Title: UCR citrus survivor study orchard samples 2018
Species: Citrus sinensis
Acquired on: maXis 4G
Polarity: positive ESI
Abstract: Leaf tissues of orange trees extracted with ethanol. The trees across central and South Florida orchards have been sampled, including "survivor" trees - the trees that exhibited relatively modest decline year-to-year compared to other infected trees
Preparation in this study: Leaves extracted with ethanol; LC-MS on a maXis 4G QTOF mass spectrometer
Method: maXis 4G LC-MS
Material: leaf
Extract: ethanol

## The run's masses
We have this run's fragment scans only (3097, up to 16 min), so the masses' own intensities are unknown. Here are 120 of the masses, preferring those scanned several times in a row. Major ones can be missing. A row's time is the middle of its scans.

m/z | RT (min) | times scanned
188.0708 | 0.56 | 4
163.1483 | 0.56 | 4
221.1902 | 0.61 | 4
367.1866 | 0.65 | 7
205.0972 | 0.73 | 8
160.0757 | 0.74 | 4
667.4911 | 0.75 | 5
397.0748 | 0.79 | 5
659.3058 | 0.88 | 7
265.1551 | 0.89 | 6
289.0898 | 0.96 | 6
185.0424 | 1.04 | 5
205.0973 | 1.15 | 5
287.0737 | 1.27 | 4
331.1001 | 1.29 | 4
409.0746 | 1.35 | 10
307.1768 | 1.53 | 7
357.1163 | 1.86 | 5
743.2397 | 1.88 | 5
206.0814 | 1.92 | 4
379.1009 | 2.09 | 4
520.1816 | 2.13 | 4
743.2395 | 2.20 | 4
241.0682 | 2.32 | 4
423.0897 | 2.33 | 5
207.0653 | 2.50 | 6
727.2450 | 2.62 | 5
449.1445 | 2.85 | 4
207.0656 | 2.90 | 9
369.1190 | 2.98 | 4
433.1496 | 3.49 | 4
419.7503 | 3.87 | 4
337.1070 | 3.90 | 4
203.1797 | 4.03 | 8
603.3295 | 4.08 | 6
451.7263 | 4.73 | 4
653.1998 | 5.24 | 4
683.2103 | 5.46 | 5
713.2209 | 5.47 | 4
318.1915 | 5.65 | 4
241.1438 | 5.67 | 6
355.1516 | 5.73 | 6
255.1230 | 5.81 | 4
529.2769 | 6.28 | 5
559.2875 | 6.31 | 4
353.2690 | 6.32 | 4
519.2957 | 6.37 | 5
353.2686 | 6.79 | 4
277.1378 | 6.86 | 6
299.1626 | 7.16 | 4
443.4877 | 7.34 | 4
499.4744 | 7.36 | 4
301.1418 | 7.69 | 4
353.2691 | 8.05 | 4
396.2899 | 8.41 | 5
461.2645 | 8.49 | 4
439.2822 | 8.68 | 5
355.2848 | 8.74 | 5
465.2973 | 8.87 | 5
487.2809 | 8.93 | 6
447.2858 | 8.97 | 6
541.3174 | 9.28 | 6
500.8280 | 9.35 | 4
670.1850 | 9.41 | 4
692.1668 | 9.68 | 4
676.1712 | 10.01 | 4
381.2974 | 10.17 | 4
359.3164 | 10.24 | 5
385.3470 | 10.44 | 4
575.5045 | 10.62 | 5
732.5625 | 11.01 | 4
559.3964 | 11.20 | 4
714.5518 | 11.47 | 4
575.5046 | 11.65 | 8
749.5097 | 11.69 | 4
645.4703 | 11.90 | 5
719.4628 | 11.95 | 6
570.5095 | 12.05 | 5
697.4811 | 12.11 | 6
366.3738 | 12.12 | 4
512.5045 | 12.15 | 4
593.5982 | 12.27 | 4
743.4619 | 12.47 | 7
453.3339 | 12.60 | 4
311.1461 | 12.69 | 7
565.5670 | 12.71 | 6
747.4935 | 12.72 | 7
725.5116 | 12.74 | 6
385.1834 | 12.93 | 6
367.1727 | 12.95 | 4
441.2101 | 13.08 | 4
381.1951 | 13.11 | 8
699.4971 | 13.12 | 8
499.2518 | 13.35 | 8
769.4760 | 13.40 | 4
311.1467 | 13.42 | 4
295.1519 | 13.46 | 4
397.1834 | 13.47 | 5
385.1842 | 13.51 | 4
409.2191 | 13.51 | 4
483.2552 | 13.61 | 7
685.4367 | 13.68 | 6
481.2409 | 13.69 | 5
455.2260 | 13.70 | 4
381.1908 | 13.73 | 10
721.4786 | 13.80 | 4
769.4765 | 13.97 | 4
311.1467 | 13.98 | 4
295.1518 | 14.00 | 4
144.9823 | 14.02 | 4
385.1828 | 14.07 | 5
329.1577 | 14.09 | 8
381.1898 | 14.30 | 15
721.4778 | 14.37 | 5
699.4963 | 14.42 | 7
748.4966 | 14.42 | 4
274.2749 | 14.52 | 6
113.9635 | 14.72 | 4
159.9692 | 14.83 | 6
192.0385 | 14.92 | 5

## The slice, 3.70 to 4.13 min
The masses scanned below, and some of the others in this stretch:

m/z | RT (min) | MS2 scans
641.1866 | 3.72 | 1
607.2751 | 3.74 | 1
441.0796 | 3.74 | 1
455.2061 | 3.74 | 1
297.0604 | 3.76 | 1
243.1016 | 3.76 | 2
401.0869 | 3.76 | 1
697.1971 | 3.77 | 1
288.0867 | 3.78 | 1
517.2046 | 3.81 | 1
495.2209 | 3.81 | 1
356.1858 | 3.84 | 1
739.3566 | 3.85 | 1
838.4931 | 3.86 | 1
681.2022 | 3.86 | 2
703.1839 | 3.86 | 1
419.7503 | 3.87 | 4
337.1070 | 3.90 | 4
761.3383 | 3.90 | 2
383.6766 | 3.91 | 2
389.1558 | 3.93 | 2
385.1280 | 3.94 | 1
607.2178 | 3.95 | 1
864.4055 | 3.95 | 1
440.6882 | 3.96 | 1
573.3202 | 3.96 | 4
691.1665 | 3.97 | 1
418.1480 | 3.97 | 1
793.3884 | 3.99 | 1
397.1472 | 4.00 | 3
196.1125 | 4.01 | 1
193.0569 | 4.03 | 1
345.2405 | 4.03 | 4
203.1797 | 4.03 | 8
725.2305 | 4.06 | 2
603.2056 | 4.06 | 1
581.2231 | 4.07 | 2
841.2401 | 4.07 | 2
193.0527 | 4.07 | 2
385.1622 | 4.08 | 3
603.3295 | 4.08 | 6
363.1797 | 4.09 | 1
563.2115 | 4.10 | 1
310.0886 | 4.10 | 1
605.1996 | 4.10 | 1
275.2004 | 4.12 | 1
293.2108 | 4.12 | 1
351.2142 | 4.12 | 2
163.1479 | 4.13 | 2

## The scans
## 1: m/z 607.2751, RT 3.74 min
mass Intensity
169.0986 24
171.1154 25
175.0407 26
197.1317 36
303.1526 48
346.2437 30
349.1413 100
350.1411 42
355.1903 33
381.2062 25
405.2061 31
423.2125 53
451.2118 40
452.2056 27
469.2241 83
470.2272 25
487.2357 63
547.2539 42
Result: Composition C31H43O12+; not identified further. This scan alone may not settle the call.

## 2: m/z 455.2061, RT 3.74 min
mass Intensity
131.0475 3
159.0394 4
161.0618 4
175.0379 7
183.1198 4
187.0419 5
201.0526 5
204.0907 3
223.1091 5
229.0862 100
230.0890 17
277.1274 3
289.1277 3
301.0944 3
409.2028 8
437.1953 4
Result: Best ion formula, uncertain: C26H31O7+.
Assigned peaks: 175.0379 C10H7O3+; 229.0862 C14H13O3+; 409.2028 C25H29O5+ (CH2O2 lost)

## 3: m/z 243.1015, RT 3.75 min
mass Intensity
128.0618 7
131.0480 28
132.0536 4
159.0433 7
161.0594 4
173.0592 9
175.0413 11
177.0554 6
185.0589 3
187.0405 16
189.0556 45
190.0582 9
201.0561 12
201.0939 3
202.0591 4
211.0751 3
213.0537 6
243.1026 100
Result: Composition C15H15O3+; not identified further. This scan alone may not settle the call.

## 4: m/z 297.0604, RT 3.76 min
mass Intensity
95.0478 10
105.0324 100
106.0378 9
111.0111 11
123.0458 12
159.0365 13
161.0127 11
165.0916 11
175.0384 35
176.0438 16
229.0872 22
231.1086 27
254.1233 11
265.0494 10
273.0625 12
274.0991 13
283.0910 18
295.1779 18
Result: Best ion formula, uncertain: C13H13O8+.

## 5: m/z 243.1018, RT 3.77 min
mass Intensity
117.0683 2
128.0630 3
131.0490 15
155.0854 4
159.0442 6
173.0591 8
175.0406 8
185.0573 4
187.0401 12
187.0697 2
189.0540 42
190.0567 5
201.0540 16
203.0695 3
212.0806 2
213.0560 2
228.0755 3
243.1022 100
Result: Composition C15H15O3+; not identified further. Likely class: Coumarins and derivatives.
Assigned peaks: 131.0490 C9H7O+; 155.0854 C12H11+ (C3H4O3 lost); 159.0442 C10H7O2+ (C5H8O lost); 173.0591 C11H9O2+ (C4H6O lost); 189.0540 C11H9O3+ (C4H6 lost); 201.0540 C12H9O3+ (C3H6 lost); 203.0695 C12H11O3+ (C3H4 lost); 243.1022 C15H15O3+ precursor

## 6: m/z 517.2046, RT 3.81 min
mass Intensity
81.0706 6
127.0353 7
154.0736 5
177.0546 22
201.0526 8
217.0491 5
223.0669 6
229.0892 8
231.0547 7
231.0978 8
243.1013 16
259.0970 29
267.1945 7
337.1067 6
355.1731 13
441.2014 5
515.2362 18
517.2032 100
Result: By mass alone: 81.0706 C6H9+.

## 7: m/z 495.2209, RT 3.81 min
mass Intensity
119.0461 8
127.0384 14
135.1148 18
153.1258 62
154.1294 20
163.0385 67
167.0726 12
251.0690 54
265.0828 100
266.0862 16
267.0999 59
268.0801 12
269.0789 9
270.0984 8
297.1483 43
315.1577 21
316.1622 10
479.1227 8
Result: Neutral losses: C6H12O6 to 315.1577.

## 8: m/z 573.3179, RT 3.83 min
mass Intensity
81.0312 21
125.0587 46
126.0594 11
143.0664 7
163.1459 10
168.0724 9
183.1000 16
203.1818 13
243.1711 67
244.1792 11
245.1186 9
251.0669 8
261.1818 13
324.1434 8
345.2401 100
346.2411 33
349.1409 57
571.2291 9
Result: Best ion formula, uncertain: C34H46NaO6+.
Assigned peaks: 81.0312 C3H6NaO+; 183.1000 C8H16NaO3+; 243.1711 C15H24NaO+; 251.0669 C14H12NaO3+; 261.1818 C15H26NaO2+; 345.2401 C20H34NaO3+; 349.1409 C20H22NaO4+

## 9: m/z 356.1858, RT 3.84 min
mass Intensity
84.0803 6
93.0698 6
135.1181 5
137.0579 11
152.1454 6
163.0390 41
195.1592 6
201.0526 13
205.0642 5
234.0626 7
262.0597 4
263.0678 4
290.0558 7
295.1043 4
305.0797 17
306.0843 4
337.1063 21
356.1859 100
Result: Composition C21H26NO4+; not identified further. This scan alone may not settle the call.

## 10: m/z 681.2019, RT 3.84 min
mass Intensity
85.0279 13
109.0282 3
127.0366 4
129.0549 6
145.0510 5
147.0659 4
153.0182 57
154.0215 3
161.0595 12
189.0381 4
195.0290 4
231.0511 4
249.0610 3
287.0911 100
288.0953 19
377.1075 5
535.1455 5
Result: Ion C31H37O17+, likely [M+H]+ of C31H36O17; structure open. Likely class: Flavonoids.
Chance of each structure for C31H36O17 [M+H]+: COc1ccc(C2CC(=O)c3c(O)cc(OC4OC(COC(=O)CC(=O)O)C(O)C(O)C4OC4OC(C)C(O)C(O)C4O)cc3O2)cc1 (in silico) 0.14; none of these 0.86
Assigned peaks: 85.0279 C4H5O2+; 129.0549 C6H9O3+; 153.0182 C7H5O4+; 161.0595 C10H9O2+; 195.0290 C9H7O5+; 287.0911 C16H15O5+; 377.1075 C15H21O11+; 535.1455 C25H27O13+

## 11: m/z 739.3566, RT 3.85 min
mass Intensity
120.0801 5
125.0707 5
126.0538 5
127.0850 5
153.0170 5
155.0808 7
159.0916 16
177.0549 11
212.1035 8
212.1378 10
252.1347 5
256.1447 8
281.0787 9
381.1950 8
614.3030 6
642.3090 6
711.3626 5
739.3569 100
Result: Neutral losses: CO to 711.3626. By mass alone: 159.0916 C10H11N2+, 120.0801 C8H10N+. Often a marker: 159.0916 (tryptophan immonium), 120.0801 (phenylalanine immonium); isomers are possible.

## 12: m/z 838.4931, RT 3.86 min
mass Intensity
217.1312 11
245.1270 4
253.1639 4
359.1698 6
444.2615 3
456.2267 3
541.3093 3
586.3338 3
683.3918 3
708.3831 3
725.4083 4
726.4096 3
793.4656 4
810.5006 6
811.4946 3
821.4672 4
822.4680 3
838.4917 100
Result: Neutral losses: NH3 to 821.4672, CO to 810.5006.

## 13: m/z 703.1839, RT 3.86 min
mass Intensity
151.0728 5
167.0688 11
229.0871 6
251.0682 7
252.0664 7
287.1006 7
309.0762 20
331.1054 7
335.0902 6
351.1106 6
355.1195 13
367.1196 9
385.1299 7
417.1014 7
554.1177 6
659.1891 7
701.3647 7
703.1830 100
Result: Appears at about the same time as scan 10, and together they fit one molecule, C31H36O17, as [M+H]+ there and [M+Na]+ here. So this ion is probably C31H36NaO17+.
Assigned peaks: 151.0728 C7H12NaO2+; 167.0688 C7H12NaO3+; 251.0682 C14H12NaO3+; 309.0762 C18H13O5+; 355.1195 C11H24NaO11+; 367.1196 C12H24NaO11+; 703.1830 C31H36NaO17+ precursor

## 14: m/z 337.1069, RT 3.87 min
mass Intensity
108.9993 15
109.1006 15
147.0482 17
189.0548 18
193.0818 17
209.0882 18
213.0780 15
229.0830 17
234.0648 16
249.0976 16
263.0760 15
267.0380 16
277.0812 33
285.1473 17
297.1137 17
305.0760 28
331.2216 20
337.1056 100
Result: Best ion formula, uncertain: C20H17O5+. Much of the strong signal is not assigned to this ion.

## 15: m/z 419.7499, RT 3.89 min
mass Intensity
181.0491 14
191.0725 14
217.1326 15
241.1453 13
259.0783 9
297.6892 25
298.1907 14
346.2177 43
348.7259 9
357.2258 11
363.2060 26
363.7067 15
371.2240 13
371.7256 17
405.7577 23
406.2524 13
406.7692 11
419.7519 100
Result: Unknown.

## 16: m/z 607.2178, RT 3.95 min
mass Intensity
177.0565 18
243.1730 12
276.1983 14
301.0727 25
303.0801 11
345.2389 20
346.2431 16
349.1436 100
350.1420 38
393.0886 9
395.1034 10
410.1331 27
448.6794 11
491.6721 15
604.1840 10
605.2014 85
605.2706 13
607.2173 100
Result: No annotation.

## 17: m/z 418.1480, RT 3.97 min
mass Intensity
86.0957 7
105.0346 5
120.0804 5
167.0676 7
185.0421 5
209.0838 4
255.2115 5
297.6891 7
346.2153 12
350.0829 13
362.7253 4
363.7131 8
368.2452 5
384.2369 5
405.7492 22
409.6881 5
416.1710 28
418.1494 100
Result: By mass alone: 120.0804 C8H10N+, 86.0957 C5H12N+. Often a marker: 120.0804 (phenylalanine immonium), 86.0957 (leucine or isoleucine immonium); isomers are possible.

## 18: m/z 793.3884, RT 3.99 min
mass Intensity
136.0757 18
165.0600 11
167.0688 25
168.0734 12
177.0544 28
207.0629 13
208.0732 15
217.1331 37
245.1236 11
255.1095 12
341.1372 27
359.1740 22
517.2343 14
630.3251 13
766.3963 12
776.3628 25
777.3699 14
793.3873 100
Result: Neutral losses: NH3 to 776.3628. By mass alone: 136.0757 C8H10NO+. Often a marker: 136.0757 (tyrosine immonium); isomers are possible.

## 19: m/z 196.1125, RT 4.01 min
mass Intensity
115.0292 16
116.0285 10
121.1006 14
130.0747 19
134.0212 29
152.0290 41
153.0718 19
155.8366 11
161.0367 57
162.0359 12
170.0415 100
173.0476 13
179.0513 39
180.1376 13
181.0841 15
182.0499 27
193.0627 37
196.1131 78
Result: Composition C14H14N+; not identified further. This scan alone may not settle the call. Much of the strong signal is not assigned to this ion.

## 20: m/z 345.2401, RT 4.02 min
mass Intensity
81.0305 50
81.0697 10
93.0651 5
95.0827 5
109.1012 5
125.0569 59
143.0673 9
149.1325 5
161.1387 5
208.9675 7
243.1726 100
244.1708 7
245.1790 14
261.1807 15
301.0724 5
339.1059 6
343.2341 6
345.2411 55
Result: Ion C20H34NaO3+, likely [M+Na]+ of C20H34O3; structure open.
Chance of each structure for C20H34O3 [M+Na]+: CC(C)CC(=O)OC1CC2(C)OC(C)(C)C1CC1C(C)CCC12 0.11; CC1=CCC2(C)CCC(O)(C(C)C)C2C(OC(=O)CC(C)C)C1 0.05; CCC(C)C(=O)OC(C)(C)C12CC3CC(C1)C(C(C)(C)O)(C3)C2 0.04; none of these 0.80
Assigned peaks: 81.0305 C3H6NaO+; 81.0697 C6H9+; 109.1012 C8H13+; 125.0569 C5H10NaO2+; 143.0673 C5H12NaO3+; 149.1325 C11H17+; 243.1726 C15H24NaO+

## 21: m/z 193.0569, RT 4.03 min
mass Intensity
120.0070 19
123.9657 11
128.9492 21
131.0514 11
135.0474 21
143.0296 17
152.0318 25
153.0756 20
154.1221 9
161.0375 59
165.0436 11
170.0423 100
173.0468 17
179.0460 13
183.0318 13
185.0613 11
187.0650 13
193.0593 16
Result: Probably not a sample metabolite as such: calcium adduct ion, CaC6H17O2S+.

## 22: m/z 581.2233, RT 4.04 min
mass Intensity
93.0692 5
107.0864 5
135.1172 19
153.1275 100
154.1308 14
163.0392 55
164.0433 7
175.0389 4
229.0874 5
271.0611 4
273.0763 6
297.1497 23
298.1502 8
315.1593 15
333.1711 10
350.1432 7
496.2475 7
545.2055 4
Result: Ion C28H37O13+, likely [M+H]+ of C28H36O13; structure open.
Assigned peaks: 93.0692 C7H9+; 107.0864 C8H11+; 135.1172 C10H15+; 153.1275 C10H17O+; 163.0392 C9H7O3+; 175.0389 C10H7O3+; 271.0611 C15H11O5+; 273.0763 C15H13O5+; 297.1497 C19H21O3+; 315.1593 C19H23O4+; 333.1711 C19H25O5+

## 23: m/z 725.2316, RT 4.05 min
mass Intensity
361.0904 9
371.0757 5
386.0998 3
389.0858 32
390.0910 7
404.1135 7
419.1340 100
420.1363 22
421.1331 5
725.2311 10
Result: Ion C33H41O18+, likely [M+H]+ of C33H40O18; structure open. Likely class: Flavonoids.
Chance of each structure for C33H40O18 [M+H]+: Natsudaidain 3-(4-O-3-hydroxy-3-methylglutaroylglucoside), COc1ccc(-c2oc3c(OC)c(OC)c(OC)c(OC)c3c(=O)c2OC2OC(CO)C(OC(=O)CC(C)(O)CC(=O)O)C(O)C2O)cc1OC 0.43; COc1ccc(-c2oc3c(OC)c(OC)c(OC)c(OC)c3c(=O)c2OC2OC(COC(=O)CC(C)(O)CC(=O)O)C(O)C(O)C2O)cc1OC 0.36; none of these 0.21
Assigned peaks: 361.0904 C18H17O8+; 371.0757 C19H15O8+; 389.0858 C19H17O9+; 419.1340 C21H23O9+; 421.1331 C17H25O12+; 725.2311 C33H41O18+ precursor

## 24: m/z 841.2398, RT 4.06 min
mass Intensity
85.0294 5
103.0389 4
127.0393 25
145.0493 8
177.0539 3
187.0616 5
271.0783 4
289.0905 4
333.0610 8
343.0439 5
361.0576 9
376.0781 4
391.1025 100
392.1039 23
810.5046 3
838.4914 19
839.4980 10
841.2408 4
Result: Ion C37H45O22+, likely [M+H]+ of C37H44O22; structure open.
Assigned peaks: 85.0294 C4H5O2+; 103.0389 C4H7O3+; 127.0393 C6H7O3+; 145.0493 C6H9O4+; 333.0610 C16H13O8+; 343.0439 C17H11O8+; 391.1025 C19H19O9+; 841.2408 C37H45O22+ precursor

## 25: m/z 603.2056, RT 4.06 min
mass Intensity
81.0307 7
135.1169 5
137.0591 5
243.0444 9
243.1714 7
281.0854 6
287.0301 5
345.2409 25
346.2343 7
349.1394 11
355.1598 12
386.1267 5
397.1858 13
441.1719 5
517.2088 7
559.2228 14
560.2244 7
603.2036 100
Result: Appears at about the same time as scan 22, and the two masses fit one molecule, C28H36O13, as [M+H]+ there and [M+Na]+ here. So this ion is probably C28H36NaO13+.
Assigned peaks: 81.0307 C3H6NaO+; 135.1169 C10H15+; 137.0591 C8H9O2+; 243.1714 C15H24NaO+; 349.1394 C20H22NaO4+; 355.1598 C14H27O10+; 397.1858 C20H29O8+; 441.1719 C19H30NaO10+; 517.2088 C27H33O10+ (CH3NaO3 lost)

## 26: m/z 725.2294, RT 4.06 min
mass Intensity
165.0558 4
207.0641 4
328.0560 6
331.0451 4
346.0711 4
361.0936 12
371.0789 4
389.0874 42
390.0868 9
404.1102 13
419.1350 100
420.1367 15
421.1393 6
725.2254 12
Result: [M+H]+ of C33H40O18; a weak lead is Natsudaidain 3-(4-O-3-hydroxy-3-methylglutaroylglucoside), COc1ccc(-c2oc3c(OC)c(OC)c(OC)c(OC)c3c(=O)c2OC2OC(CO)C(OC(=O)CC(C)(O)CC(=O)O)C(O)C2O)cc1OC or something close to it. Likely class: Flavonoids.
Chance of each structure for C33H40O18 [M+H]+: Natsudaidain 3-(4-O-3-hydroxy-3-methylglutaroylglucoside), COc1ccc(-c2oc3c(OC)c(OC)c(OC)c(OC)c3c(=O)c2OC2OC(CO)C(OC(=O)CC(C)(O)CC(=O)O)C(O)C2O)cc1OC 0.43; COc1ccc(-c2oc3c(OC)c(OC)c(OC)c(OC)c3c(=O)c2OC2OC(COC(=O)CC(C)(O)CC(=O)O)C(O)C(O)C2O)cc1OC 0.36; none of these 0.21
Assigned peaks: 331.0451 C16H11O8+; 389.0874 C19H17O9+; 404.1102 C20H20O9+•; 419.1350 C21H23O9+; 725.2254 C33H41O18+ precursor

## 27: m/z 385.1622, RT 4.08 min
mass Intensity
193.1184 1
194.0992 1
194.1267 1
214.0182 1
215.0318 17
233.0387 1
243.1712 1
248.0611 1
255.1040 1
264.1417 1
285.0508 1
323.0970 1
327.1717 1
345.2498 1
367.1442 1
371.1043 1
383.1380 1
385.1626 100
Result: Composition C20H26NaO6+; not identified further.
Assigned peaks: 215.0318 C10H8NaO4+; 385.1626 C20H26NaO6+ precursor

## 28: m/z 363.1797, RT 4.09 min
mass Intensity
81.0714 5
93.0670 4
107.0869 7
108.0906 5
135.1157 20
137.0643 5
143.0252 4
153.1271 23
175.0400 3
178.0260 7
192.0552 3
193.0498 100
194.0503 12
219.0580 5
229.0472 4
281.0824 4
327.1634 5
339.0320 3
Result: Best ion formula, uncertain: C20H27O6+. This ion alone may not settle the call.
Assigned peaks: 153.1271 C10H17O+; 193.0498 C10H9O4+

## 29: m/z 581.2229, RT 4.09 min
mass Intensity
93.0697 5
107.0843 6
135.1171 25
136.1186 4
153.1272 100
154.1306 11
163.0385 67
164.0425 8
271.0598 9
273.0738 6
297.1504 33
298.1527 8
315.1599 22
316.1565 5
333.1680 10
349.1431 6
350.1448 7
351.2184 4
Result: Ion C28H37O13+, likely [M+H]+ of C28H36O13; structure open.
Assigned peaks: 93.0697 C7H9+; 135.1171 C10H15+; 153.1272 C10H17O+; 163.0385 C9H7O3+; 271.0598 C15H11O5+; 315.1599 C19H23O4+

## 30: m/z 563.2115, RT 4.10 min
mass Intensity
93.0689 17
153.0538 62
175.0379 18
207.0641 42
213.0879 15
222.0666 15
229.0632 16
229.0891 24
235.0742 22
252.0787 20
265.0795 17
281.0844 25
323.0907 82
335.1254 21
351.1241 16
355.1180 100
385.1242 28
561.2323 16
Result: Composition C28H35O12+; not identified further. This ion alone may not settle the call.

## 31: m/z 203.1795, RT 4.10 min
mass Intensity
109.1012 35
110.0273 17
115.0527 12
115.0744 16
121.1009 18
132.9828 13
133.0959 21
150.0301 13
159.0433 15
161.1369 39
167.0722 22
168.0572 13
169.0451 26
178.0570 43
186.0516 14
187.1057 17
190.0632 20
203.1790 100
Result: Best ion formula, uncertain: C15H23+. Much of the strong signal is not assigned to this ion.

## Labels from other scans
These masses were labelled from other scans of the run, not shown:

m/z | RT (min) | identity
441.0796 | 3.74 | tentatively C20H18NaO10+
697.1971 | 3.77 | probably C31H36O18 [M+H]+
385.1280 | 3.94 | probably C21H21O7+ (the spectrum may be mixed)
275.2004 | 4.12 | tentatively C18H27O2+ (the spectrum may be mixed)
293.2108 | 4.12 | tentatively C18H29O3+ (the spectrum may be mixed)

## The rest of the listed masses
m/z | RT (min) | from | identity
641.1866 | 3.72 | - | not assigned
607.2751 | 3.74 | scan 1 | probably C31H43O12+
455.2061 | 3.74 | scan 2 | tentatively C26H31O7+
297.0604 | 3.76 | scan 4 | tentatively C13H13O8+
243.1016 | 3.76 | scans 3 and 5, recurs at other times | probably C15H15O3+ (perhaps background, or a peak's tail)
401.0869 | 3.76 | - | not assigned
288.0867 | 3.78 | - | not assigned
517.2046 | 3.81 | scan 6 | not assigned
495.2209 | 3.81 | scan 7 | not assigned
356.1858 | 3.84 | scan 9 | probably C21H26NO4+
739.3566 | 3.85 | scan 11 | not assigned
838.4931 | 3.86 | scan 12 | not assigned
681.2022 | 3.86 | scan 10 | probably C31H36O17 [M+H]+
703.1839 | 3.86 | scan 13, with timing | probably [M+Na]+ of the molecule that gives 681.2022 (C31H36O17)
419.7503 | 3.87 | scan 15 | not assigned
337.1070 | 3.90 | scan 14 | tentatively C20H17O5+ (the spectrum may be mixed)
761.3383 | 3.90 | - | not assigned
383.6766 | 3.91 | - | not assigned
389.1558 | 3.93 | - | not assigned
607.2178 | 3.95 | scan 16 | not assigned
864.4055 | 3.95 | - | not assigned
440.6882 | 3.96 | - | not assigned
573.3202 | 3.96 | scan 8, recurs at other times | tentatively C34H46NaO6+ (perhaps background, or a peak's tail)
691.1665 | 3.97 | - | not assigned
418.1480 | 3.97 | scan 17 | not assigned
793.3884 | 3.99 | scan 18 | not assigned
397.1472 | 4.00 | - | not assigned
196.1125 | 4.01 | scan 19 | probably C14H14N+ (the spectrum may be mixed)
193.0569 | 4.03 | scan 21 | probably a calcium adduct ion
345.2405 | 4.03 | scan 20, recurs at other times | probably C20H34O3 [M+Na]+ (perhaps background, or a peak's tail)
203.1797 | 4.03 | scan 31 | tentatively C15H23+ (the spectrum may be mixed)
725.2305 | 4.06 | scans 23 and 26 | tentatively Natsudaidain 3-(4-O-3-hydroxy-3-methylglutaroylglucoside) or an isomer, C33H40O18 [M+H]+
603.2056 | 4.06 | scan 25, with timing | probably [M+Na]+ of the molecule that gives 581.2231 (C28H36O13)
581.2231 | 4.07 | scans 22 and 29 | probably C28H36O13 [M+H]+
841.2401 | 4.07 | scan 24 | probably C37H44O22 [M+H]+
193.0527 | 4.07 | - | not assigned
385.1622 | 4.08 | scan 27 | C20H26NaO6+
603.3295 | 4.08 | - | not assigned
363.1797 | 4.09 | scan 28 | tentatively C20H27O6+
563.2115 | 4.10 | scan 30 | probably C28H35O12+
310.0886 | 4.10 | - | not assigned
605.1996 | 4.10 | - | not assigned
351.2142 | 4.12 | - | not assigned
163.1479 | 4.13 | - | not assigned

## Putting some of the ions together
- At 3.86 min, 2 masses probably come from one molecule, C31H36O17: 681.2022 [M+H]+ and 703.1839 [M+Na]+.
- At 4.07 min, 2 masses probably come from one molecule, C28H36O13: 581.2231 [M+H]+ and 603.2056 [M+Na]+.